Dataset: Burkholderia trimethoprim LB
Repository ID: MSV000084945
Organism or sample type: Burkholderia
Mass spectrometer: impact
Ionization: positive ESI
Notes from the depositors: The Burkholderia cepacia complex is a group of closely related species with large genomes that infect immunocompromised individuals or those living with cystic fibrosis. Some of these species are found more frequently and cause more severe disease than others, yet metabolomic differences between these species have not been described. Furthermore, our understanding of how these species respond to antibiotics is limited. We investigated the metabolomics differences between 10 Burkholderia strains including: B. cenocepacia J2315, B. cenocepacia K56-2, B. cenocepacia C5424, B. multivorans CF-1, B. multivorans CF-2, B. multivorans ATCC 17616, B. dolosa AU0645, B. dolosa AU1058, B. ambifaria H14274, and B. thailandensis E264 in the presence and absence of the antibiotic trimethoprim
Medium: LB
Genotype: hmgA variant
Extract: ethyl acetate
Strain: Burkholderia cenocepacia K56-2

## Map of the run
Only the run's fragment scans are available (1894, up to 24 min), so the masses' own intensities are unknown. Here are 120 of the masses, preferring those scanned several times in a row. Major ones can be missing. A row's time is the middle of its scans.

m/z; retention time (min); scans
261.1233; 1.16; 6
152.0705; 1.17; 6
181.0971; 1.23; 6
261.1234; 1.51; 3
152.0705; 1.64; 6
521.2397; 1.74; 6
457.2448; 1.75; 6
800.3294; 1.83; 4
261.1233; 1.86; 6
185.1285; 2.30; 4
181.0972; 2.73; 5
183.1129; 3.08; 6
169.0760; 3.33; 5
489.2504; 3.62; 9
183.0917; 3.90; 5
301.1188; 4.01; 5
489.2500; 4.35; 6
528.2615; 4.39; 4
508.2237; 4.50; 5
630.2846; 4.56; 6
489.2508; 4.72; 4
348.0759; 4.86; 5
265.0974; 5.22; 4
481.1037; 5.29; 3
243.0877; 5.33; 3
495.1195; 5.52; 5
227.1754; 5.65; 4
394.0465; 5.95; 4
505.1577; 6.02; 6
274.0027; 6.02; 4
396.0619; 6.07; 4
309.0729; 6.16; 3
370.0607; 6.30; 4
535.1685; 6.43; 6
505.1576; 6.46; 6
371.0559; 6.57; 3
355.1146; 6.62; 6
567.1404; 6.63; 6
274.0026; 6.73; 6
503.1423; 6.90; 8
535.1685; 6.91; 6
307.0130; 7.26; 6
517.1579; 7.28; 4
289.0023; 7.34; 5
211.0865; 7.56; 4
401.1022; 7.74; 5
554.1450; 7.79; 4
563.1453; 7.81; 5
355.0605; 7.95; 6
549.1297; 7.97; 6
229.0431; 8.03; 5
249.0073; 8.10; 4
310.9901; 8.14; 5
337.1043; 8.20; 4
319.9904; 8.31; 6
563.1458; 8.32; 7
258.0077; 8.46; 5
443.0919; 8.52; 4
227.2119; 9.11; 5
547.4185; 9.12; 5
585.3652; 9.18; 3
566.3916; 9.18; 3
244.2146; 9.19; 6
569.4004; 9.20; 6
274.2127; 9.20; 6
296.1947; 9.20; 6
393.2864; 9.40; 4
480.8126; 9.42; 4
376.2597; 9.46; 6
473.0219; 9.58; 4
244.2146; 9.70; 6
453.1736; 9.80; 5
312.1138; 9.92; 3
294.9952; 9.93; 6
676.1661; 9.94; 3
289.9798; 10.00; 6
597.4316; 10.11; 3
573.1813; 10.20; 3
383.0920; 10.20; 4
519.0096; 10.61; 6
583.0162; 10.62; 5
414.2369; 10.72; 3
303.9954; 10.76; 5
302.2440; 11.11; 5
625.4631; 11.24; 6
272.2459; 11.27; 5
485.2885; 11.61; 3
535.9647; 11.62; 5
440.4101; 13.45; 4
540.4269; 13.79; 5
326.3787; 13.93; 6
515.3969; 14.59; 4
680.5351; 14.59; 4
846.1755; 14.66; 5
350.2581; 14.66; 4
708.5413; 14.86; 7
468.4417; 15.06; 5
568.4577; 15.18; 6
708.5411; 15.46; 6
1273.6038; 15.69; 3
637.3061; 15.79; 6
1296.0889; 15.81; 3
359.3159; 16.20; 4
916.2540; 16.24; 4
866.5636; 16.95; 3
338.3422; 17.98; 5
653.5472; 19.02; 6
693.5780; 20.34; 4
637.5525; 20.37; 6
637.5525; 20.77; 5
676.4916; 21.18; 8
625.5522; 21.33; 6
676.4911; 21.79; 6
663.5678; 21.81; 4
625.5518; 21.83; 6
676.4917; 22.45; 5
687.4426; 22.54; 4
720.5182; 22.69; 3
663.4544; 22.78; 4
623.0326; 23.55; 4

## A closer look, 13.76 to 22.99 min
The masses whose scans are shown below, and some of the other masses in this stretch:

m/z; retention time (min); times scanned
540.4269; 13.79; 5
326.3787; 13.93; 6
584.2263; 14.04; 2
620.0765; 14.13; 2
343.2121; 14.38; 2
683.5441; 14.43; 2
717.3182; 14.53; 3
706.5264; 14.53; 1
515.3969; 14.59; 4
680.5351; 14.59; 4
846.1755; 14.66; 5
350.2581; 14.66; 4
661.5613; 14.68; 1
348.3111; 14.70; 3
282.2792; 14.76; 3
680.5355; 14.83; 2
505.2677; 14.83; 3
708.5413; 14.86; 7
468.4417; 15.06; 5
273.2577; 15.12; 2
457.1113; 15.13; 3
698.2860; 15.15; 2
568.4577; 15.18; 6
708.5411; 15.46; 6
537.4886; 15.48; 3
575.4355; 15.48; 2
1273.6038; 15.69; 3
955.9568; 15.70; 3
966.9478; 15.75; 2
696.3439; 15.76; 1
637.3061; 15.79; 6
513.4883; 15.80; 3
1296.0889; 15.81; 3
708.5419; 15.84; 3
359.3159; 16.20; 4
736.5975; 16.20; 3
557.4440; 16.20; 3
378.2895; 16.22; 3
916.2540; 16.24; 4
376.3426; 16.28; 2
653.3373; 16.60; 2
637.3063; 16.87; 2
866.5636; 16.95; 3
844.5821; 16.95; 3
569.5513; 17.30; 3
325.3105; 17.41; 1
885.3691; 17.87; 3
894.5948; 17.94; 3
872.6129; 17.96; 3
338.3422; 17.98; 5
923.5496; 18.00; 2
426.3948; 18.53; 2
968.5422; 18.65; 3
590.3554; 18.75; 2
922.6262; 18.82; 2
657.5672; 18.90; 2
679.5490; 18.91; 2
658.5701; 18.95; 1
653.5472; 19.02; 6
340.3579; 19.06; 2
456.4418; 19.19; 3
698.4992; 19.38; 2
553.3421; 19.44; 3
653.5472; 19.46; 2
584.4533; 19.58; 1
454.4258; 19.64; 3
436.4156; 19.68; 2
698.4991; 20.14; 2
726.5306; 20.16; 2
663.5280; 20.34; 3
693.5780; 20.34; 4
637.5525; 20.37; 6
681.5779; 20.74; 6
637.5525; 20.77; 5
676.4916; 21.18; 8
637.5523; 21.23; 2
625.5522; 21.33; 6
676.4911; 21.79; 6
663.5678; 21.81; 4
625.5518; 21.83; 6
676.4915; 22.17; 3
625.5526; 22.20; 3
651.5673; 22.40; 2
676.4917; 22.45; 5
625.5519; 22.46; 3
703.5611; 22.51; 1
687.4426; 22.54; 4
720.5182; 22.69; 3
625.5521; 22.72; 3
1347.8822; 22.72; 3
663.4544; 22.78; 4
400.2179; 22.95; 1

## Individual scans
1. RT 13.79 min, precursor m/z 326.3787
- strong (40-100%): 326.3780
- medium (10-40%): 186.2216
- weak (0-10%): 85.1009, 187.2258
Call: The ion is C22H48N+. Estimated probability 1.00. Likely class: Organonitrogen compounds.
Fragment ions:
- 85.1009 = C6H13+
- 186.2216 = C12H28N+
- 326.3780 = C22H48N+ precursor

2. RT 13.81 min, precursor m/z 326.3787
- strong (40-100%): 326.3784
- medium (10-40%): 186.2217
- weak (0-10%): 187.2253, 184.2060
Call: Didecyl-dimethylammonium, CCCCCCCCCC[N+](C)(C)CCCCCCCCCC or a close isomer (C22H48N, [M]+). Estimated probability 0.96. Likely class: Organonitrogen compounds.
Fragment ions:
- 184.2060 = C12H26N+
- 186.2217 = C12H28N+
- 326.3784 = C22H48N+ precursor

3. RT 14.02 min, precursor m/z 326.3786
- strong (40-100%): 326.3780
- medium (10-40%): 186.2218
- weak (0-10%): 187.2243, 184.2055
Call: Didecyl-dimethylammonium, CCCCCCCCCC[N+](C)(C)CCCCCCCCCC or a close isomer (C22H48N, [M]+). Estimated probability 0.96. Likely class: Organonitrogen compounds.
Fragment ions:
- 184.2055 = C12H26N+
- 186.2218 = C12H28N+
- 326.3780 = C22H48N+ precursor

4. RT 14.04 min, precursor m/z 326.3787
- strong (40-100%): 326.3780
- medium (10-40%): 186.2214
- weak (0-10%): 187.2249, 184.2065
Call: Didecyl-dimethylammonium, CCCCCCCCCC[N+](C)(C)CCCCCCCCCC or a close isomer (C22H48N, [M]+). Estimated probability 0.96. Likely class: Organonitrogen compounds.
Fragment ions:
- 184.2065 = C12H26N+
- 186.2214 = C12H28N+
- 326.3780 = C22H48N+ precursor

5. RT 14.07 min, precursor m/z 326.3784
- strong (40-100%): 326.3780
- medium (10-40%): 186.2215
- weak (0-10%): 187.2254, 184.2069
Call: Didecyl-dimethylammonium, CCCCCCCCCC[N+](C)(C)CCCCCCCCCC or a close isomer (C22H48N, [M]+). Estimated probability 0.96. Likely class: Organonitrogen compounds.
Fragment ions:
- 186.2215 = C12H28N+
- 326.3780 = C22H48N+ precursor

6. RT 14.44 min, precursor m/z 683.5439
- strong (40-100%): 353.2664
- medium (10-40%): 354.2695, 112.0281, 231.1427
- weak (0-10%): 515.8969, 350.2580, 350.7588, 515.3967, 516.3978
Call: The ion is C38H76NaO8+. Estimated probability 0.99.
Fragment ions:
- 353.2664 = C19H38NaO4+

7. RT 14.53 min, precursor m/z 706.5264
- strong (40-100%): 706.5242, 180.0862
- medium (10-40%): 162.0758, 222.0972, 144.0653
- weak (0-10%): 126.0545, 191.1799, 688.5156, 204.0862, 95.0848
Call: C41H72NO8+; most likely C41H71NO8 as [M+H]+. No structure assigned. Estimated probability 0.98. Likely class: Prenol lipids.
Fragment ions:
- 95.0848 = C7H11+
- 126.0545 = C6H8NO2+
- 144.0653 = C6H10NO3+
- 162.0758 = C6H12NO4+
- 180.0862 = C6H14NO5+
- 191.1799 = C14H23+
- 204.0862 = C8H14NO5+
- 222.0972 = C8H16NO6+
- 688.5156 = C41H70NO7+ (H2O lost)
- 706.5242 = C41H72NO8+ precursor
Candidates for C41H71NO8 [M+H]+, with the chance of each:
- 0.43 Bacteriohop-6-enetetrol carbapseudopentose ether, CC(CCC(O)C(O)C(O)COC1C(N)C(O)C(O)C1(O)CO)C1CCC2(C)C1CCC1(C)C2CCC2C3(C)CCCC(C)(C)C3C=CC21C
- 0.05 CC(CCC(=O)C(O)C(O)COC1OC(CO)C(O)C(O)C1N)C1CCC2(C)C1CCC1(C)C2CCC2C3(C)CCCC(C)(C)C3CCC21C
- 0.52 none of these

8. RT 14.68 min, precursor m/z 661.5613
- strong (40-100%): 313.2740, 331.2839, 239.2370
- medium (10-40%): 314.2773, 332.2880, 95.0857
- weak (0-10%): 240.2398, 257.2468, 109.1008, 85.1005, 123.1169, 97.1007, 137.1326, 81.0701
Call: The ion is C38H77O8+. Estimated probability 1.00. Likely class: Glycerolipids.
Fragment ions:
- 81.0701 = C6H9+
- 85.1005 = C6H13+
- 95.0857 = C7H11+
- 97.1007 = C7H13+
- 109.1008 = C8H13+
- 123.1169 = C9H15+
- 137.1326 = C10H17+
- 239.2370 = C16H31O+
- 257.2468 = C16H33O2+
- 313.2740 = C19H37O3+
- 331.2839 = C19H39O4+

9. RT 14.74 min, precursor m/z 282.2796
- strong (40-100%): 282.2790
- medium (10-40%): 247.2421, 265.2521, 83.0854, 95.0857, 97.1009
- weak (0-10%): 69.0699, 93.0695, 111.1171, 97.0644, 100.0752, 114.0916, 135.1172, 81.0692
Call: C18H35NO, seen as [M+H]+: FA 18:1 amide. Class: fatty acid amide.
Fragment ions:
- 69.0699 = C5H9+
- 81.0692 = C6H9+
- 83.0854 = C6H11+
- 93.0695 = C7H9+
- 95.0857 = C7H11+
- 97.0644 = C6H9O+
- 97.1009 = C7H13+
- 100.0752 = C5H10NO+
- 111.1171 = C8H15+
- 114.0916 = C6H12NO+
- 135.1172 = C10H15+
- 247.2421 = C18H31+ (H2O + NH3 lost)
- 265.2521 = C18H33O+ (NH3 lost)
- 282.2790 = C18H36NO+ precursor

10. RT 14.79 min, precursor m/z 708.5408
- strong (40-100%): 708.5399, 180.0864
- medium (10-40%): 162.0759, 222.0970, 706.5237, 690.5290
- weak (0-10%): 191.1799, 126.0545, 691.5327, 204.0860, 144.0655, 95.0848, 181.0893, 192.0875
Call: Tentative: Bacteriohopanetetrol carbapseudopentose ether (C41H73NO8, [M+H]+), C1(O)C(N)C(OCC(O)C(O)C(O)CCC(C)C2CCC3(C)C2CCC2(C)C3CCC3C4(C)CCCC(C)(C)C4CCC32C)C(O)(CO)C1O, or a close isomer. Belongs to Lipids and lipid-like molecules > Prenol lipids.
Fragment ions:
- 95.0848 = C7H11+
- 126.0545 = C6H8NO2+
- 144.0655 = C6H10NO3+
- 162.0759 = C6H12NO4+
- 180.0864 = C6H14NO5+
- 191.1799 = C14H23+
- 204.0860 = C8H14NO5+
- 222.0970 = C8H16NO6+
- 690.5290 = C41H72NO7+ (H2O lost)
- 708.5399 = C41H74NO8+ precursor

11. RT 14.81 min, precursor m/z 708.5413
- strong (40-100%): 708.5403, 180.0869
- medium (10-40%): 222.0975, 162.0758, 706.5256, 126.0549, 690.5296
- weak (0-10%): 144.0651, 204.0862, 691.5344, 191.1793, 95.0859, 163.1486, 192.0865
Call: Tentative: Bacteriohopanetetrol carbapseudopentose ether (C41H73NO8, [M+H]+), CC(CCC(O)C(O)C(O)COC1C(N)C(O)C(O)C1(O)CO)C1CCC2(C)C1CCC1(C)C2CCC2C3(C)CCCC(C)(C)C3CCC21C, or a close isomer. Belongs to Lipids and lipid-like molecules > Prenol lipids.
Fragment ions:
- 95.0859 = C7H11+
- 126.0549 = C6H8NO2+
- 144.0651 = C6H10NO3+
- 162.0758 = C6H12NO4+
- 163.1486 = C12H19+
- 180.0869 = C6H14NO5+
- 191.1793 = C14H23+
- 204.0862 = C8H14NO5+
- 222.0975 = C8H16NO6+
- 690.5296 = C41H72NO7+ (H2O lost)
- 708.5403 = C41H74NO8+ precursor

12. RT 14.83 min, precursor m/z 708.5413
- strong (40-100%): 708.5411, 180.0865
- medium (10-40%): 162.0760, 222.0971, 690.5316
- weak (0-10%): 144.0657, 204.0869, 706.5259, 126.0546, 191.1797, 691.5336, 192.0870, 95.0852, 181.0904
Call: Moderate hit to Bacteriohopanetetrol carbapseudopentose ether, CC(CCC(O)C(O)C(O)COC1C(N)C(O)C(O)C1(O)CO)C1CCC2(C)C1CCC1(C)C2CCC2C3(C)CCCC(C)(C)C3CCC21C; C41H73NO8 as [M+H]+. The formula is firmer than the structure. Belongs to Lipids and lipid-like molecules / Prenol lipids.
Fragment ions:
- 95.0852 = C7H11+
- 126.0546 = C6H8NO2+
- 144.0657 = C6H10NO3+
- 162.0760 = C6H12NO4+
- 180.0865 = C6H14NO5+
- 191.1797 = C14H23+
- 204.0869 = C8H14NO5+
- 222.0971 = C8H16NO6+
- 690.5316 = C41H72NO7+ (H2O lost)
- 708.5411 = C41H74NO8+ precursor

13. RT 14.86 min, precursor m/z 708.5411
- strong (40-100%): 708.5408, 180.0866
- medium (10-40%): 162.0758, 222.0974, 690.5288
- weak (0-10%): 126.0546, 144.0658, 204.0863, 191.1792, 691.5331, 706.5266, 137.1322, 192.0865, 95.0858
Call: C41H73NO8, [M+H]+: Bacteriohopanetetrol carbapseudopentose ether or an isomer (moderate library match). C12CCC3(C)C(CCC4C5(C)CCCC(C)(C)C5CCC43C)C1(C)CCC2C(C)CCC(O)C(O)C(O)COC1C(N)C(O)C(O)C1(O)CO. Compound class: Prenol lipids.
Fragment ions:
- 95.0858 = C7H11+
- 126.0546 = C6H8NO2+
- 137.1322 = C10H17+
- 144.0658 = C6H10NO3+
- 162.0758 = C6H12NO4+
- 180.0866 = C6H14NO5+
- 191.1792 = C14H23+
- 204.0863 = C8H14NO5+
- 222.0974 = C8H16NO6+
- 690.5288 = C41H72NO7+ (H2O lost)
- 708.5408 = C41H74NO8+ precursor

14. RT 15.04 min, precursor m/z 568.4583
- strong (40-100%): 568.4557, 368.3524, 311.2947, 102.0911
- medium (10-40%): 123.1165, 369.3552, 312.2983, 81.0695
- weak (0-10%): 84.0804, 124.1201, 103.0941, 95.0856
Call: C33H62NO6+; most likely C33H61NO6 as [M+H]+. No structure assigned. Estimated probability 0.97. Likely class: Fatty Acyls.
Fragment ions:
- 81.0695 = C6H9+
- 84.0804 = C5H10N+
- 95.0856 = C7H11+
- 102.0911 = C5H12NO+
- 123.1165 = C9H15+
- 311.2947 = C20H39O2+
- 368.3524 = C23H46NO2+
- 568.4557 = C33H62NO6+ precursor
Candidates for C33H61NO6 [M+H]+, with the chance of each:
- 0.22 CCCCCCCCCCCCCCCCCC(=O)OCCN1C(C)(C)CC(OC(=O)CCC(=O)O)CC1(C)C (in silico)
- 0.78 none of these

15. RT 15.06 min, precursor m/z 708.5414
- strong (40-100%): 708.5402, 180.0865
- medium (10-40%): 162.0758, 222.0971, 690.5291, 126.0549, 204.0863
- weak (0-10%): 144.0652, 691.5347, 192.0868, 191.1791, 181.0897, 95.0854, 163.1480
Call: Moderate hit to Bacteriohopanetetrol carbapseudopentose ether, CC(CCC(O)C(O)C(O)COC1C(N)C(O)C(O)C1(O)CO)C1CCC2(C)C1CCC1(C)C2CCC2C3(C)CCCC(C)(C)C3CCC21C; C41H73NO8 as [M+H]+. The formula is firmer than the structure. Class: Prenol lipids.
Fragment ions:
- 95.0854 = C7H11+
- 126.0549 = C6H8NO2+
- 144.0652 = C6H10NO3+
- 162.0758 = C6H12NO4+
- 163.1480 = C12H19+
- 180.0865 = C6H14NO5+
- 191.1791 = C14H23+
- 204.0863 = C8H14NO5+
- 222.0971 = C8H16NO6+
- 690.5291 = C41H72NO7+ (H2O lost)
- 708.5402 = C41H74NO8+ precursor

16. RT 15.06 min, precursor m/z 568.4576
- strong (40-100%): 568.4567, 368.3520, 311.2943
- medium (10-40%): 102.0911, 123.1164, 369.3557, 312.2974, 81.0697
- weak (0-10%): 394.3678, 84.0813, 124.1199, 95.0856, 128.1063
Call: C33H62NO6+; most likely C33H61NO6 as [M+H]+. No structure assigned. Estimated probability 0.96. Likely class: Fatty Acyls.
Fragment ions:
- 81.0697 = C6H9+
- 84.0813 = C5H10N+
- 95.0856 = C7H11+
- 102.0911 = C5H12NO+
- 123.1164 = C9H15+
- 128.1063 = C7H14NO+
- 311.2943 = C20H39O2+
- 368.3520 = C23H46NO2+
- 394.3678 = C25H48NO2+
- 568.4567 = C33H62NO6+ precursor
Candidates for C33H61NO6 [M+H]+, with the chance of each:
- 0.22 CCCCCCCCCCCCCCCCCC(=O)OCCN1C(C)(C)CC(OC(=O)CCC(=O)O)CC1(C)C (in silico)
- 0.78 none of these

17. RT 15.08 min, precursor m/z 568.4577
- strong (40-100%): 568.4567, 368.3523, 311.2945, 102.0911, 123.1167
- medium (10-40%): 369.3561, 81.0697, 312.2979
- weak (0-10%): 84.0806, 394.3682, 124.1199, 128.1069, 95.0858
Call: C33H62NO6+; most likely C33H61NO6 as [M+H]+. No structure assigned. Estimated probability 0.96. Likely class: Fatty Acyls.
Fragment ions:
- 81.0697 = C6H9+
- 84.0806 = C5H10N+
- 95.0858 = C7H11+
- 102.0911 = C5H12NO+
- 123.1167 = C9H15+
- 128.1069 = C7H14NO+
- 311.2945 = C20H39O2+
- 368.3523 = C23H46NO2+
- 394.3682 = C25H48NO2+
- 568.4567 = C33H62NO6+ precursor
Candidates for C33H61NO6 [M+H]+, with the chance of each:
- 0.22 CCCCCCCCCCCCCCCCCC(=O)OCCN1C(C)(C)CC(OC(=O)CCC(=O)O)CC1(C)C (in silico)
- 0.78 none of these

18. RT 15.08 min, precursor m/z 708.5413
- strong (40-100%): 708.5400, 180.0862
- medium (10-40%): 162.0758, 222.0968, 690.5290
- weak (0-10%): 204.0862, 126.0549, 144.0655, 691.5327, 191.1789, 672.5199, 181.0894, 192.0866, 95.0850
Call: Tentative: Bacteriohopanetetrol carbapseudopentose ether (C41H73NO8, [M+H]+), CC(CCC(O)C(O)C(O)COC1C(N)C(O)C(O)C1(O)CO)C1CCC2(C)C1CCC1(C)C2CCC2C3(C)CCCC(C)(C)C3CCC21C, or a close isomer. Belongs to Lipids and lipid-like molecules / Prenol lipids.
Fragment ions:
- 95.0850 = C7H11+
- 126.0549 = C6H8NO2+
- 144.0655 = C6H10NO3+
- 162.0758 = C6H12NO4+
- 180.0862 = C6H14NO5+
- 191.1789 = C14H23+
- 204.0862 = C8H14NO5+
- 222.0968 = C8H16NO6+
- 690.5290 = C41H72NO7+ (H2O lost)
- 708.5400 = C41H74NO8+ precursor

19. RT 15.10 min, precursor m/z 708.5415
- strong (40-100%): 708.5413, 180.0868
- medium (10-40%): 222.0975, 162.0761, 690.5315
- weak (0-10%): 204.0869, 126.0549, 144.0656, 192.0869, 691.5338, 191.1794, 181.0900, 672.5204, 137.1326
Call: [M+H]+ of C41H73NO8. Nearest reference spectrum Bacteriohopanetetrol carbapseudopentose ether, CC(CCC(O)C(O)C(O)COC1C(N)C(O)C(O)C1(O)CO)C1CCC2(C)C1CCC1(C)C2CCC2C3(C)CCCC(C)(C)C3CCC21C; the fit is partial, so an isomer is as likely. (Lipids and lipid-like molecules / Prenol lipids).
Fragment ions:
- 126.0549 = C6H8NO2+
- 137.1326 = C10H17+
- 144.0656 = C6H10NO3+
- 162.0761 = C6H12NO4+
- 180.0868 = C6H14NO5+
- 191.1794 = C14H23+
- 204.0869 = C8H14NO5+
- 222.0975 = C8H16NO6+
- 690.5315 = C41H72NO7+ (H2O lost)
- 708.5413 = C41H74NO8+ precursor

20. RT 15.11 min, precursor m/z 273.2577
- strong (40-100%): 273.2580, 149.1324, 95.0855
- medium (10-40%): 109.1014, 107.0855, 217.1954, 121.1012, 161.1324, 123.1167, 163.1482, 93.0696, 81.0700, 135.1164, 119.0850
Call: The ion is C20H33+. Estimated probability 0.92.
Fragment ions:
- 81.0700 = C6H9+
- 93.0696 = C7H9+
- 95.0855 = C7H11+
- 107.0855 = C8H11+
- 109.1014 = C8H13+
- 119.0850 = C9H11+
- 121.1012 = C9H13+
- 123.1167 = C9H15+
- 135.1164 = C10H15+
- 149.1324 = C11H17+
- 161.1324 = C12H17+
- 163.1482 = C12H19+
- 217.1954 = C16H25+ (C4H8 lost)
- 273.2580 = C20H33+ precursor

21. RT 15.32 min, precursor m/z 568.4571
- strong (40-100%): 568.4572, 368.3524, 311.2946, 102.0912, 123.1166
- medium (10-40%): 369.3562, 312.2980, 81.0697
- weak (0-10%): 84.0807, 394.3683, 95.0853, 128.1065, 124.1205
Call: C33H62NO6+; most likely C33H61NO6 as [M+H]+. No structure assigned. Estimated probability 0.96. Likely class: Fatty Acyls.
Fragment ions:
- 81.0697 = C6H9+
- 84.0807 = C5H10N+
- 95.0853 = C7H11+
- 102.0912 = C5H12NO+
- 123.1166 = C9H15+
- 128.1065 = C7H14NO+
- 311.2946 = C20H39O2+
- 368.3524 = C23H46NO2+
- 394.3683 = C25H48NO2+
- 568.4572 = C33H62NO6+ precursor
Candidates for C33H61NO6 [M+H]+, with the chance of each:
- 0.22 CCCCCCCCCCCCCCCCCC(=O)OCCN1C(C)(C)CC(OC(=O)CCC(=O)O)CC1(C)C (in silico)
- 0.78 none of these

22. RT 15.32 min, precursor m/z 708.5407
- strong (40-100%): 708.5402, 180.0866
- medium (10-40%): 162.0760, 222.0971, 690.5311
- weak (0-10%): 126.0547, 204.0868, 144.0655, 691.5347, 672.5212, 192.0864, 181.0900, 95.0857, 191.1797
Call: Formula C41H73NO8, ion [M+H]+. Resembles Bacteriohopanetetrol carbapseudopentose ether (CC(CCC(O)C(O)C(O)COC1C(N)C(O)C(O)C1(O)CO)C1CCC2(C)C1CCC1(C)C2CCC2C3(C)CCCC(C)(C)C3CCC21C) but not peak for peak; possibly an isomer. Compound class: Prenol lipids.
Fragment ions:
- 95.0857 = C7H11+
- 126.0547 = C6H8NO2+
- 144.0655 = C6H10NO3+
- 162.0760 = C6H12NO4+
- 180.0866 = C6H14NO5+
- 191.1797 = C14H23+
- 204.0868 = C8H14NO5+
- 222.0971 = C8H16NO6+
- 690.5311 = C41H72NO7+ (H2O lost)
- 708.5402 = C41H74NO8+ precursor

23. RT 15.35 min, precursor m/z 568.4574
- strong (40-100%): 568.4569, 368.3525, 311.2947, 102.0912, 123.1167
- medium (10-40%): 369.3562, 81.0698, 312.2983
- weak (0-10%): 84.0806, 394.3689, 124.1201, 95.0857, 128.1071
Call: C33H62NO6+; most likely C33H61NO6 as [M+H]+. No structure assigned. Estimated probability 0.97. Likely class: Fatty Acyls.
Fragment ions:
- 81.0698 = C6H9+
- 84.0806 = C5H10N+
- 95.0857 = C7H11+
- 102.0912 = C5H12NO+
- 123.1167 = C9H15+
- 128.1071 = C7H14NO+
- 311.2947 = C20H39O2+
- 368.3525 = C23H46NO2+
- 394.3689 = C25H48NO2+
- 568.4569 = C33H62NO6+ precursor
Candidates for C33H61NO6 [M+H]+, with the chance of each:
- 0.22 CCCCCCCCCCCCCCCCCC(=O)OCCN1C(C)(C)CC(OC(=O)CCC(=O)O)CC1(C)C (in silico)
- 0.78 none of these

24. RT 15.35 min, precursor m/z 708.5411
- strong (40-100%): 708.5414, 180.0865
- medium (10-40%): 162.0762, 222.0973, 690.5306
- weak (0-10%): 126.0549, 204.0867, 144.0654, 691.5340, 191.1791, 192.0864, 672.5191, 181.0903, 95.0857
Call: Level 3: C41H73NO8 | [M+H]+ | Bacteriohopanetetrol carbapseudopentose ether or isomer | CC(CCC(O)C(O)C(O)COC1C(N)C(O)C(O)C1(O)CO)C1CCC2(C)C1CCC1(C)C2CCC2C3(C)CCCC(C)(C)C3CCC21C. Class: Lipids and lipid-like molecules / Prenol lipids.
Fragment ions:
- 95.0857 = C7H11+
- 126.0549 = C6H8NO2+
- 144.0654 = C6H10NO3+
- 162.0762 = C6H12NO4+
- 180.0865 = C6H14NO5+
- 191.1791 = C14H23+
- 204.0867 = C8H14NO5+
- 222.0973 = C8H16NO6+
- 690.5306 = C41H72NO7+ (H2O lost)
- 708.5414 = C41H74NO8+ precursor

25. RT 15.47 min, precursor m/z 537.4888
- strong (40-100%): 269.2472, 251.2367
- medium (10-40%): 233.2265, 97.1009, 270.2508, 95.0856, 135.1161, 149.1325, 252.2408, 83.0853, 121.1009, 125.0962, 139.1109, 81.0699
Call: The ion is C34H65O4+. Estimated probability 1.00. Likely class: Fatty Acyls.
Fragment ions:
- 81.0699 = C6H9+
- 83.0853 = C6H11+
- 95.0856 = C7H11+
- 97.1009 = C7H13+
- 121.1009 = C9H13+
- 125.0962 = C8H13O+
- 135.1161 = C10H15+
- 139.1109 = C9H15O+
- 149.1325 = C11H17+
- 233.2265 = C17H29+
- 251.2367 = C17H31O+
- 269.2472 = C17H33O2+

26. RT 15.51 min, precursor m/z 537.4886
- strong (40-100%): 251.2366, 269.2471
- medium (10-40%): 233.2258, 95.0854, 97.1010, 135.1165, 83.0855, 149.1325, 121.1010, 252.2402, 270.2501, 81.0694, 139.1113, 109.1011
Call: The ion is C34H65O4+. Estimated probability 1.00. Likely class: Fatty Acyls.
Fragment ions:
- 81.0694 = C6H9+
- 83.0855 = C6H11+
- 95.0854 = C7H11+
- 97.1010 = C7H13+
- 109.1011 = C8H13+
- 121.1010 = C9H13+
- 135.1165 = C10H15+
- 139.1113 = C9H15O+
- 149.1325 = C11H17+
- 233.2258 = C17H29+
- 251.2366 = C17H31O+
- 269.2471 = C17H33O2+

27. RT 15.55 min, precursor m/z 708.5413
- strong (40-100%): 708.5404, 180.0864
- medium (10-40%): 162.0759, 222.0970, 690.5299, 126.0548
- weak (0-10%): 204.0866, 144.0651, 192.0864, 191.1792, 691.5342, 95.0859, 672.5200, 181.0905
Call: C41H73NO8, [M+H]+: Bacteriohopanetetrol carbapseudopentose ether or an isomer (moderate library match). CC(CCC(O)C(O)C(O)COC1C(N)C(O)C(O)C1(O)CO)C1CCC2(C)C1CCC1(C)C2CCC2C3(C)CCCC(C)(C)C3CCC21C. Belongs to Lipids and lipid-like molecules / Prenol lipids.
Fragment ions:
- 95.0859 = C7H11+
- 126.0548 = C6H8NO2+
- 144.0651 = C6H10NO3+
- 162.0759 = C6H12NO4+
- 180.0864 = C6H14NO5+
- 191.1792 = C14H23+
- 204.0866 = C8H14NO5+
- 222.0970 = C8H16NO6+
- 690.5299 = C41H72NO7+ (H2O lost)
- 708.5404 = C41H74NO8+ precursor

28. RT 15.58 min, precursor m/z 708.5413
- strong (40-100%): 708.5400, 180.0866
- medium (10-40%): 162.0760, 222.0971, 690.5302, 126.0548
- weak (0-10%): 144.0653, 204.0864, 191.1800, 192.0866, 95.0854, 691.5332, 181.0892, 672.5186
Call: C41H73NO8, [M+H]+: Bacteriohopanetetrol carbapseudopentose ether or an isomer (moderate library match). CC(CCC(O)C(O)C(O)COC1C(N)C(O)C(O)C1(O)CO)C1CCC2(C)C1CCC1(C)C2CCC2C3(C)CCCC(C)(C)C3CCC21C. (Lipids and lipid-like molecules > Prenol lipids).
Fragment ions:
- 95.0854 = C7H11+
- 126.0548 = C6H8NO2+
- 144.0653 = C6H10NO3+
- 162.0760 = C6H12NO4+
- 180.0866 = C6H14NO5+
- 191.1800 = C14H23+
- 204.0864 = C8H14NO5+
- 222.0971 = C8H16NO6+
- 690.5302 = C41H72NO7+ (H2O lost)
- 708.5400 = C41H74NO8+ precursor

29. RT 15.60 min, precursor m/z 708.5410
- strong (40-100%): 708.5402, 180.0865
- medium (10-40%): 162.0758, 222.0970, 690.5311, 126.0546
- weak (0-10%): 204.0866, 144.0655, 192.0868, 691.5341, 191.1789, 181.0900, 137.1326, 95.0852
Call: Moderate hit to Bacteriohopanetetrol carbapseudopentose ether, CC(CCC(O)C(O)C(O)COC1C(N)C(O)C(O)C1(O)CO)C1CCC2(C)C1CCC1(C)C2CCC2C3(C)CCCC(C)(C)C3CCC21C; C41H73NO8 as [M+H]+. The formula is firmer than the structure. Class: Lipids and lipid-like molecules > Prenol lipids.
Fragment ions:
- 95.0852 = C7H11+
- 126.0546 = C6H8NO2+
- 137.1326 = C10H17+
- 144.0655 = C6H10NO3+
- 162.0758 = C6H12NO4+
- 180.0865 = C6H14NO5+
- 191.1789 = C14H23+
- 204.0866 = C8H14NO5+
- 222.0970 = C8H16NO6+
- 690.5311 = C41H72NO7+ (H2O lost)
- 708.5402 = C41H74NO8+ precursor

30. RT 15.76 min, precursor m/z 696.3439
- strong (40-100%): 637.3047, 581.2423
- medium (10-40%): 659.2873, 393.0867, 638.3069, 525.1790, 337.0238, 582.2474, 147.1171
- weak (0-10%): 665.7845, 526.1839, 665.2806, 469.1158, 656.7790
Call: Fragments with one fitting formula: 147.1171 C11H15+. Ranked ion formulas (unconfirmed): C44H46N3O5+, score 0.10.

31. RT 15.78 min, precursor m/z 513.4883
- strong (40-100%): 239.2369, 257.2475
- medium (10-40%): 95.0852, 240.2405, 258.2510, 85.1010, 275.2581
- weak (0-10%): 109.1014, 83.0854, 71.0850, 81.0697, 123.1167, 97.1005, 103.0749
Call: The ion is C32H65O4+. Estimated probability 1.00. Likely class: Fatty Acyls.
Fragment ions:
- 71.0850 = C5H11+
- 81.0697 = C6H9+
- 83.0854 = C6H11+
- 85.1010 = C6H13+
- 95.0852 = C7H11+
- 97.1005 = C7H13+
- 103.0749 = C5H11O2+
- 109.1014 = C8H13+
- 123.1167 = C9H15+
- 239.2369 = C16H31O+
- 257.2475 = C16H33O2+
- 275.2581 = C16H35O3+

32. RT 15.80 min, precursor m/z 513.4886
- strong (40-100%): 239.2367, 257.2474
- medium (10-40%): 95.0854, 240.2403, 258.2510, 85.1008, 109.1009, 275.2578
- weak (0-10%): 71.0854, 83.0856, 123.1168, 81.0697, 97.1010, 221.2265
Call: The ion is C32H65O4+. Estimated probability 1.00. Likely class: Fatty Acyls.
Fragment ions:
- 71.0854 = C5H11+
- 81.0697 = C6H9+
- 83.0856 = C6H11+
- 85.1008 = C6H13+
- 95.0854 = C7H11+
- 97.1010 = C7H13+
- 109.1009 = C8H13+
- 123.1168 = C9H15+
- 221.2265 = C16H29+
- 239.2367 = C16H31O+
- 257.2474 = C16H33O2+
- 275.2578 = C16H35O3+

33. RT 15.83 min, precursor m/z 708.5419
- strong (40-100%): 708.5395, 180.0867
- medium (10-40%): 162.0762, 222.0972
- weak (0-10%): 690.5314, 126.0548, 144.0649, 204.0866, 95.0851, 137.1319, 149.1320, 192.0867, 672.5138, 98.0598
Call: Neutral formula C41H73NO8 ([M+H]+); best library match Bacteriohopanetetrol carbapseudopentose ether, SMILES CC(CCC(O)C(O)C(O)COC1C(N)C(O)C(O)C1(O)CO)C1CCC2(C)C1CCC1(C)C2CCC2C3(C)CCCC(C)(C)C3CCC21C. Class: Lipids and lipid-like molecules / Prenol lipids.
Fragment ions:
- 95.0851 = C7H11+
- 126.0548 = C6H8NO2+
- 137.1319 = C10H17+
- 144.0649 = C6H10NO3+
- 149.1320 = C11H17+
- 162.0762 = C6H12NO4+ from *C1C(N)C(O)C(O)C1(O)CO
- 180.0867 = C6H14NO5+ from *OC1C(N)C(O)C(O)C1(O)CO
- 204.0866 = C8H14NO5+
- 222.0972 = C8H16NO6+ from *C(O)COC1C(N)C(O)C(O)C1(O)CO
- 690.5314 = C41H72NO7+ (H2O lost)
- 708.5395 = C41H74NO8+ precursor

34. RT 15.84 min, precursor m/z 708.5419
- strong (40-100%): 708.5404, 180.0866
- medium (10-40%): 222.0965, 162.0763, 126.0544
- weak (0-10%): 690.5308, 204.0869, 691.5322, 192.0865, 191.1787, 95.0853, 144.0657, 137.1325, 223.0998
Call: C41H73NO8, [M+H]+: Bacteriohopanetetrol carbapseudopentose ether or an isomer (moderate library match). C1(O)C(O)C(N)C(OCC(O)C(O)C(O)CCC(C)C2CCC3(C)C2CCC2(C)C3CCC3C4(C)CCCC(C)(C)C4CCC32C)C1(O)CO. Compound class: Prenol lipids.
Fragment ions:
- 95.0853 = C7H11+
- 126.0544 = C6H8NO2+
- 137.1325 = C10H17+
- 144.0657 = C6H10NO3+
- 162.0763 = C6H12NO4+
- 180.0866 = C6H14NO5+
- 191.1787 = C14H23+
- 204.0869 = C8H14NO5+
- 222.0965 = C8H16NO6+
- 690.5308 = C41H72NO7+ (H2O lost)
- 708.5404 = C41H74NO8+ precursor

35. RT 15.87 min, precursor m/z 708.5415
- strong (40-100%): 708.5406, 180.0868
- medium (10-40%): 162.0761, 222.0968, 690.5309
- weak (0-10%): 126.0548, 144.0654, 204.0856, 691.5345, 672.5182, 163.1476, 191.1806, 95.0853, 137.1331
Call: Neutral formula C41H73NO8 ([M+H]+); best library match Bacteriohopanetetrol carbapseudopentose ether, SMILES C12(C)CCC3C(C(C)CCC(O)C(O)C(O)COC4C(N)C(O)C(O)C4(O)CO)CCC3(C)C1CCC1C3(C)CCCC(C)(C)C3CCC12C. Compound class: Prenol lipids.
Fragment ions:
- 95.0853 = C7H11+
- 126.0548 = C6H8NO2+
- 137.1331 = C10H17+
- 144.0654 = C6H10NO3+
- 162.0761 = C6H12NO4+ from *C1C(N)C(O)C(O)C1(O)CO
- 163.1476 = C12H19+
- 180.0868 = C6H14NO5+ from *OC1C(N)C(O)C(O)C1(O)CO
- 204.0856 = C8H14NO5+
- 222.0968 = C8H16NO6+ from *C(O)COC1C(N)C(O)C(O)C1(O)CO
- 690.5309 = C41H72NO7+ (H2O lost)
- 691.5345 = C41H73NO7+•
- 708.5406 = C41H74NO8+ precursor

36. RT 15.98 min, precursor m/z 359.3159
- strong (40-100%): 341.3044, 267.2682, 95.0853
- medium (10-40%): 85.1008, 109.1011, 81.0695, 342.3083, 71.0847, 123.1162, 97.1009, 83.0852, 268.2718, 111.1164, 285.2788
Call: Tentative: MG 18:0 (C21H42O4, [M+H]+). (monoacylglycerol).
Fragment ions:
- 71.0847 = C5H11+
- 81.0695 = C6H9+
- 83.0852 = C6H11+
- 85.1008 = C6H13+
- 95.0853 = C7H11+
- 97.1009 = C7H13+
- 109.1011 = C8H13+
- 111.1164 = C8H15+
- 123.1162 = C9H15+
- 267.2682 = C18H35O+ (C3H8O3 lost)
- 285.2788 = C18H37O2+ (C3H6O2 lost)
- 341.3044 = C21H41O3+ (H2O lost)

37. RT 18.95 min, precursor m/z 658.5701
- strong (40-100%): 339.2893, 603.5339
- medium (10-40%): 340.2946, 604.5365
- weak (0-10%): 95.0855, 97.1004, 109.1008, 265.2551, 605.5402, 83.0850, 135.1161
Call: Fragments with one fitting formula: 135.1161 C10H15+, 109.1008 C8H13+, 97.1004 C7H13+, 95.0855 C7H11+, 83.0850 C6H11+.

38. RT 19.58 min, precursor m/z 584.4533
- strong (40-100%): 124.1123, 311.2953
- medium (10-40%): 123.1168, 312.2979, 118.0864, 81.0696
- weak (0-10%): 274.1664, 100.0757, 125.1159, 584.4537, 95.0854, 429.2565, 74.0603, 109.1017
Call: Fragments with one fitting formula: 124.1123 C8H14N+, 123.1168 C9H15+, 118.0864 C5H12NO2+, 100.0757 C5H10NO+, 95.0854 C7H11+, 81.0696 C6H9+.

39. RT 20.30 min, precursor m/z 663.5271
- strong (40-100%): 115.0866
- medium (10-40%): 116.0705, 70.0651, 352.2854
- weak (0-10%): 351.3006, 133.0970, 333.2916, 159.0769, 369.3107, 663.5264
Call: Tentative composition C37H72N2NaO6+. Another ion of the same compound would help confirm this. Estimated probability 0.64.
Fragment ions:
- 70.0651 = C4H8N+
- 115.0866 = C5H11N2O+
- 116.0705 = C5H10NO2+
- 133.0970 = C5H13N2O2+
- 352.2854 = C21H38NO3+
- 369.3107 = C21H41N2O3+
- 663.5264 = C37H72N2NaO6+ precursor

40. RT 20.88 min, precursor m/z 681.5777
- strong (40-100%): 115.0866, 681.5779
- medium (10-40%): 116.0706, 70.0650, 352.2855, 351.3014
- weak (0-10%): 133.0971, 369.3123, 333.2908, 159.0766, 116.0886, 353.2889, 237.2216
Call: [M+H]+ of C40H76N2O6; a weak lead is CCCCCCCCCCCCCC(CC(=O)NC(CCCN)C(=O)O)OC(=O)CC(O)CCCCCCCC1CC1CCCCCC or something close to it. Estimated probability 0.53. Likely class: Carboxylic acids and derivatives.
Fragment ions:
- 70.0650 = C4H8N+
- 115.0866 = C5H11N2O+
- 116.0706 = C5H10NO2+
- 133.0971 = C5H13N2O2+
- 159.0766 = C6H11N2O3+
- 237.2216 = C16H29O+
- 333.2908 = C21H37N2O+
- 351.3014 = C21H39N2O2+
- 352.2855 = C21H38NO3+
- 681.5779 = C40H77N2O6+ precursor

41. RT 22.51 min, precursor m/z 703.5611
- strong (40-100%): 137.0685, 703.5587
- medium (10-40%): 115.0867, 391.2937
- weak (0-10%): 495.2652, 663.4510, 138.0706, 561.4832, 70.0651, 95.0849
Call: C40H76N2NaO6+; most likely C40H76N2O6 as [M+Na]+. No structure assigned. Estimated probability 0.82.
Fragment ions:
- 70.0651 = C4H8N+
- 95.0849 = C7H11+
- 115.0867 = C5H11N2O+
- 137.0685 = C5H10N2NaO+
- 703.5587 = C40H76N2NaO6+ precursor
Candidates for C40H76N2O6 [M+Na]+, with the chance of each:
- 0.45 CCCCCCCCCCCCCC(CC(=O)NC(CCCN)C(=O)O)OC(=O)CC(O)CCCCCCCC1CC1CCCCCC
- 0.23 CCCCCCCCCCCCCC(CC(=O)NC(CCCN)C(=O)O)OC(=O)C(O)CCCCCCCCC1CC1CCCCCC
- 0.32 none of these

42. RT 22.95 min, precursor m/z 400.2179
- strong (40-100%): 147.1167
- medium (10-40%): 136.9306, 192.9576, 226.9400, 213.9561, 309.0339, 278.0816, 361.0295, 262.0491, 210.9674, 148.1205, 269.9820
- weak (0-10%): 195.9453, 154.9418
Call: Tentative composition C16H34NO10+. The call may need more than this one scan. Much of the strong signal is not assigned to this ion.

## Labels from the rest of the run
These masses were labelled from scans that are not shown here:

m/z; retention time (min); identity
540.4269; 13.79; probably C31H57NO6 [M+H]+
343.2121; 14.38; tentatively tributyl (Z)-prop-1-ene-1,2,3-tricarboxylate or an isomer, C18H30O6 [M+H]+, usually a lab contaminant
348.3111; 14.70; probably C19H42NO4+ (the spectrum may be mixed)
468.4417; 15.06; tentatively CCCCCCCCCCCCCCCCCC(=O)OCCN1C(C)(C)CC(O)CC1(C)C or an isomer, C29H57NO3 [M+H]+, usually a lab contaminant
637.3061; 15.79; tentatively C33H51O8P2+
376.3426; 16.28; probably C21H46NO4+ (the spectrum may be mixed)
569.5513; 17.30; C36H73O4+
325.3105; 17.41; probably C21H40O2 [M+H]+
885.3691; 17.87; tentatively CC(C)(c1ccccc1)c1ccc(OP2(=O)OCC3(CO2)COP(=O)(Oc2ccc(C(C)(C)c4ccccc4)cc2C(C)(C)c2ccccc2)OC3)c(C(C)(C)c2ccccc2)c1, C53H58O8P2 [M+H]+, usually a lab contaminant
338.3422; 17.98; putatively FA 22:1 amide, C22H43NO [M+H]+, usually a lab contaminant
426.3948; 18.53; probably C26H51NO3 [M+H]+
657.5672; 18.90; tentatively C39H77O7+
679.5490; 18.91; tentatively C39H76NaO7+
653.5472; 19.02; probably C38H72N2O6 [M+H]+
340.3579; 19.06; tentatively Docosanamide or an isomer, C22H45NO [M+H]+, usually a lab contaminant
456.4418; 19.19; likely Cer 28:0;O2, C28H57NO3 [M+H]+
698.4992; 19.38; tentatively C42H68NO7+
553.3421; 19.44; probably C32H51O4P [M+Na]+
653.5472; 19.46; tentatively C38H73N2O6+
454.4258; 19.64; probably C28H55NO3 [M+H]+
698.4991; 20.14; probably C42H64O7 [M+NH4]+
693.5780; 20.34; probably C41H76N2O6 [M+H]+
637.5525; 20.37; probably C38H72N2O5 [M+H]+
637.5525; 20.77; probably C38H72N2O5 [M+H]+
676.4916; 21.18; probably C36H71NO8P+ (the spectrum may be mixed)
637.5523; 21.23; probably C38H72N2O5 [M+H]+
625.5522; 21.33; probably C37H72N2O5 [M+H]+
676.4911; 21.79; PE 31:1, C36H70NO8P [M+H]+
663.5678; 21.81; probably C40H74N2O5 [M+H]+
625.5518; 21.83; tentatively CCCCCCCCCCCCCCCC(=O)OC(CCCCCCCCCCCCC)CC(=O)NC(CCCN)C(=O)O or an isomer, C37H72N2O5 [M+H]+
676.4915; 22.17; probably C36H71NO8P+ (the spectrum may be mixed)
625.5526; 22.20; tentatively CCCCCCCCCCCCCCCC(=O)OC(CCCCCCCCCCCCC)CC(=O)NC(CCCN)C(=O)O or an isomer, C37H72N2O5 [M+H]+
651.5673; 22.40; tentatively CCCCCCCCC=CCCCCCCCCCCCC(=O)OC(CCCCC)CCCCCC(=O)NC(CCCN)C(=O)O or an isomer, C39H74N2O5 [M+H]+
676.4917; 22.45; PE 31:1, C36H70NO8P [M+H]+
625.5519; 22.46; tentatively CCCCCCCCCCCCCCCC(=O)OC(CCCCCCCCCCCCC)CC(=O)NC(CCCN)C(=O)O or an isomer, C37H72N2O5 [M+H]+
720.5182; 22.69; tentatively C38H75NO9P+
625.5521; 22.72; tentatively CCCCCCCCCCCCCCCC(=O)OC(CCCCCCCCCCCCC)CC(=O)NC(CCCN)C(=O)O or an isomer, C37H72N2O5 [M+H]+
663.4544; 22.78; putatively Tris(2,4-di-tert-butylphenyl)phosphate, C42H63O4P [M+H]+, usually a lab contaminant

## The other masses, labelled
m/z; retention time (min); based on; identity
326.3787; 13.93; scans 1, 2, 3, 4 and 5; Didecyl-dimethylammonium or an isomer, C22H48N [M]+, usually a lab contaminant
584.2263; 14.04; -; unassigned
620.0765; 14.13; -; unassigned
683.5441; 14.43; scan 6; C38H76NaO8+
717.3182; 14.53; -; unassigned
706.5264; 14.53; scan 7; probably C41H71NO8 [M+H]+
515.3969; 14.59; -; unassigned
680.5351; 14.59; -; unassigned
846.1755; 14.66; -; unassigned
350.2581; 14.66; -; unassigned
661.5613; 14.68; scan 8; C38H77O8+
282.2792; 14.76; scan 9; putatively FA 18:1 amide, C18H35NO [M+H]+, usually a lab contaminant
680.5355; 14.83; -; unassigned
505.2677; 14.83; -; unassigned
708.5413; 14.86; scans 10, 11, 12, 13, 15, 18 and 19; tentatively Bacteriohopanetetrol carbapseudopentose ether or an isomer, C41H73NO8 [M+H]+
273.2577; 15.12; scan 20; C20H33+
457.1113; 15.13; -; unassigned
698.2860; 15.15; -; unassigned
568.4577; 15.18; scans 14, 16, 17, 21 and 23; probably C33H61NO6 [M+H]+
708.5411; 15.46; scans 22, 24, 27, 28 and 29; tentatively Bacteriohopanetetrol carbapseudopentose ether or an isomer, C41H73NO8 [M+H]+
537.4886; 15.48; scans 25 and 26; C34H65O4+
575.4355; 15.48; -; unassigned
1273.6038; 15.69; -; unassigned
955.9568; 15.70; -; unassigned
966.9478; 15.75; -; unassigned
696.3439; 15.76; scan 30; unassigned
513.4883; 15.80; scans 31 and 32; C32H65O4+
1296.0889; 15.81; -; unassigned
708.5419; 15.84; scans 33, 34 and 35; putatively Bacteriohopanetetrol carbapseudopentose ether, C41H73NO8 [M+H]+
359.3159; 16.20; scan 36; tentatively MG 18:0 or an isomer, C21H42O4 [M+H]+
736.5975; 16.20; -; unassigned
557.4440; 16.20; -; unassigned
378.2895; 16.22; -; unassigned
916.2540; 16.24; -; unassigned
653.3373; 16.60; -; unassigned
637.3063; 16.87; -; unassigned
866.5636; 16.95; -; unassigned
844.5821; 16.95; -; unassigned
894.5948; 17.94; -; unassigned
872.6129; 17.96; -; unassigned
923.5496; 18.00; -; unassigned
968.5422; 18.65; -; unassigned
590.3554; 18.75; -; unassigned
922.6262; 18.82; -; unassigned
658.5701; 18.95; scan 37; unassigned
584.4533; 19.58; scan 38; unassigned
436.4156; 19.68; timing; probably [M+H-H2O]+ of the molecule that gives 454.4258 (C28H55NO3)
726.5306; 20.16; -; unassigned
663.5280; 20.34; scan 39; tentatively C37H72N2NaO6+
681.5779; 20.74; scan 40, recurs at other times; tentatively CCCCCCCCCCCCCC(CC(=O)NC(CCCN)C(=O)O)OC(=O)CC(O)CCCCCCCC1CC1CCCCCC or an isomer, C40H76N2O6 [M+H]+ (perhaps background, or a peak's tail)
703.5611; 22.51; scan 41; probably C40H76N2O6 [M+Na]+
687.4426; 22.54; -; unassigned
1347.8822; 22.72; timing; probably [2M+Na]+ of the molecule that gives 663.4544 (putatively Tris(2,4-di-tert-butylphenyl)phosphate), usually a lab contaminant
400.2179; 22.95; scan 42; tentatively C16H34NO10+ (the spectrum may be mixed)

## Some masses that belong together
- At 19.64 min, 2 masses probably come from one molecule, C28H55NO3: 454.4258 [M+H]+ and 436.4156 [M+H-H2O]+.
- At 22.78 min, 2 masses probably come from one molecule, putatively Tris(2,4-di-tert-butylphenyl)phosphate (C42H63O4P), usually a lab contaminant: 663.4544 [M+H]+ and 1347.8822 [2M+Na]+.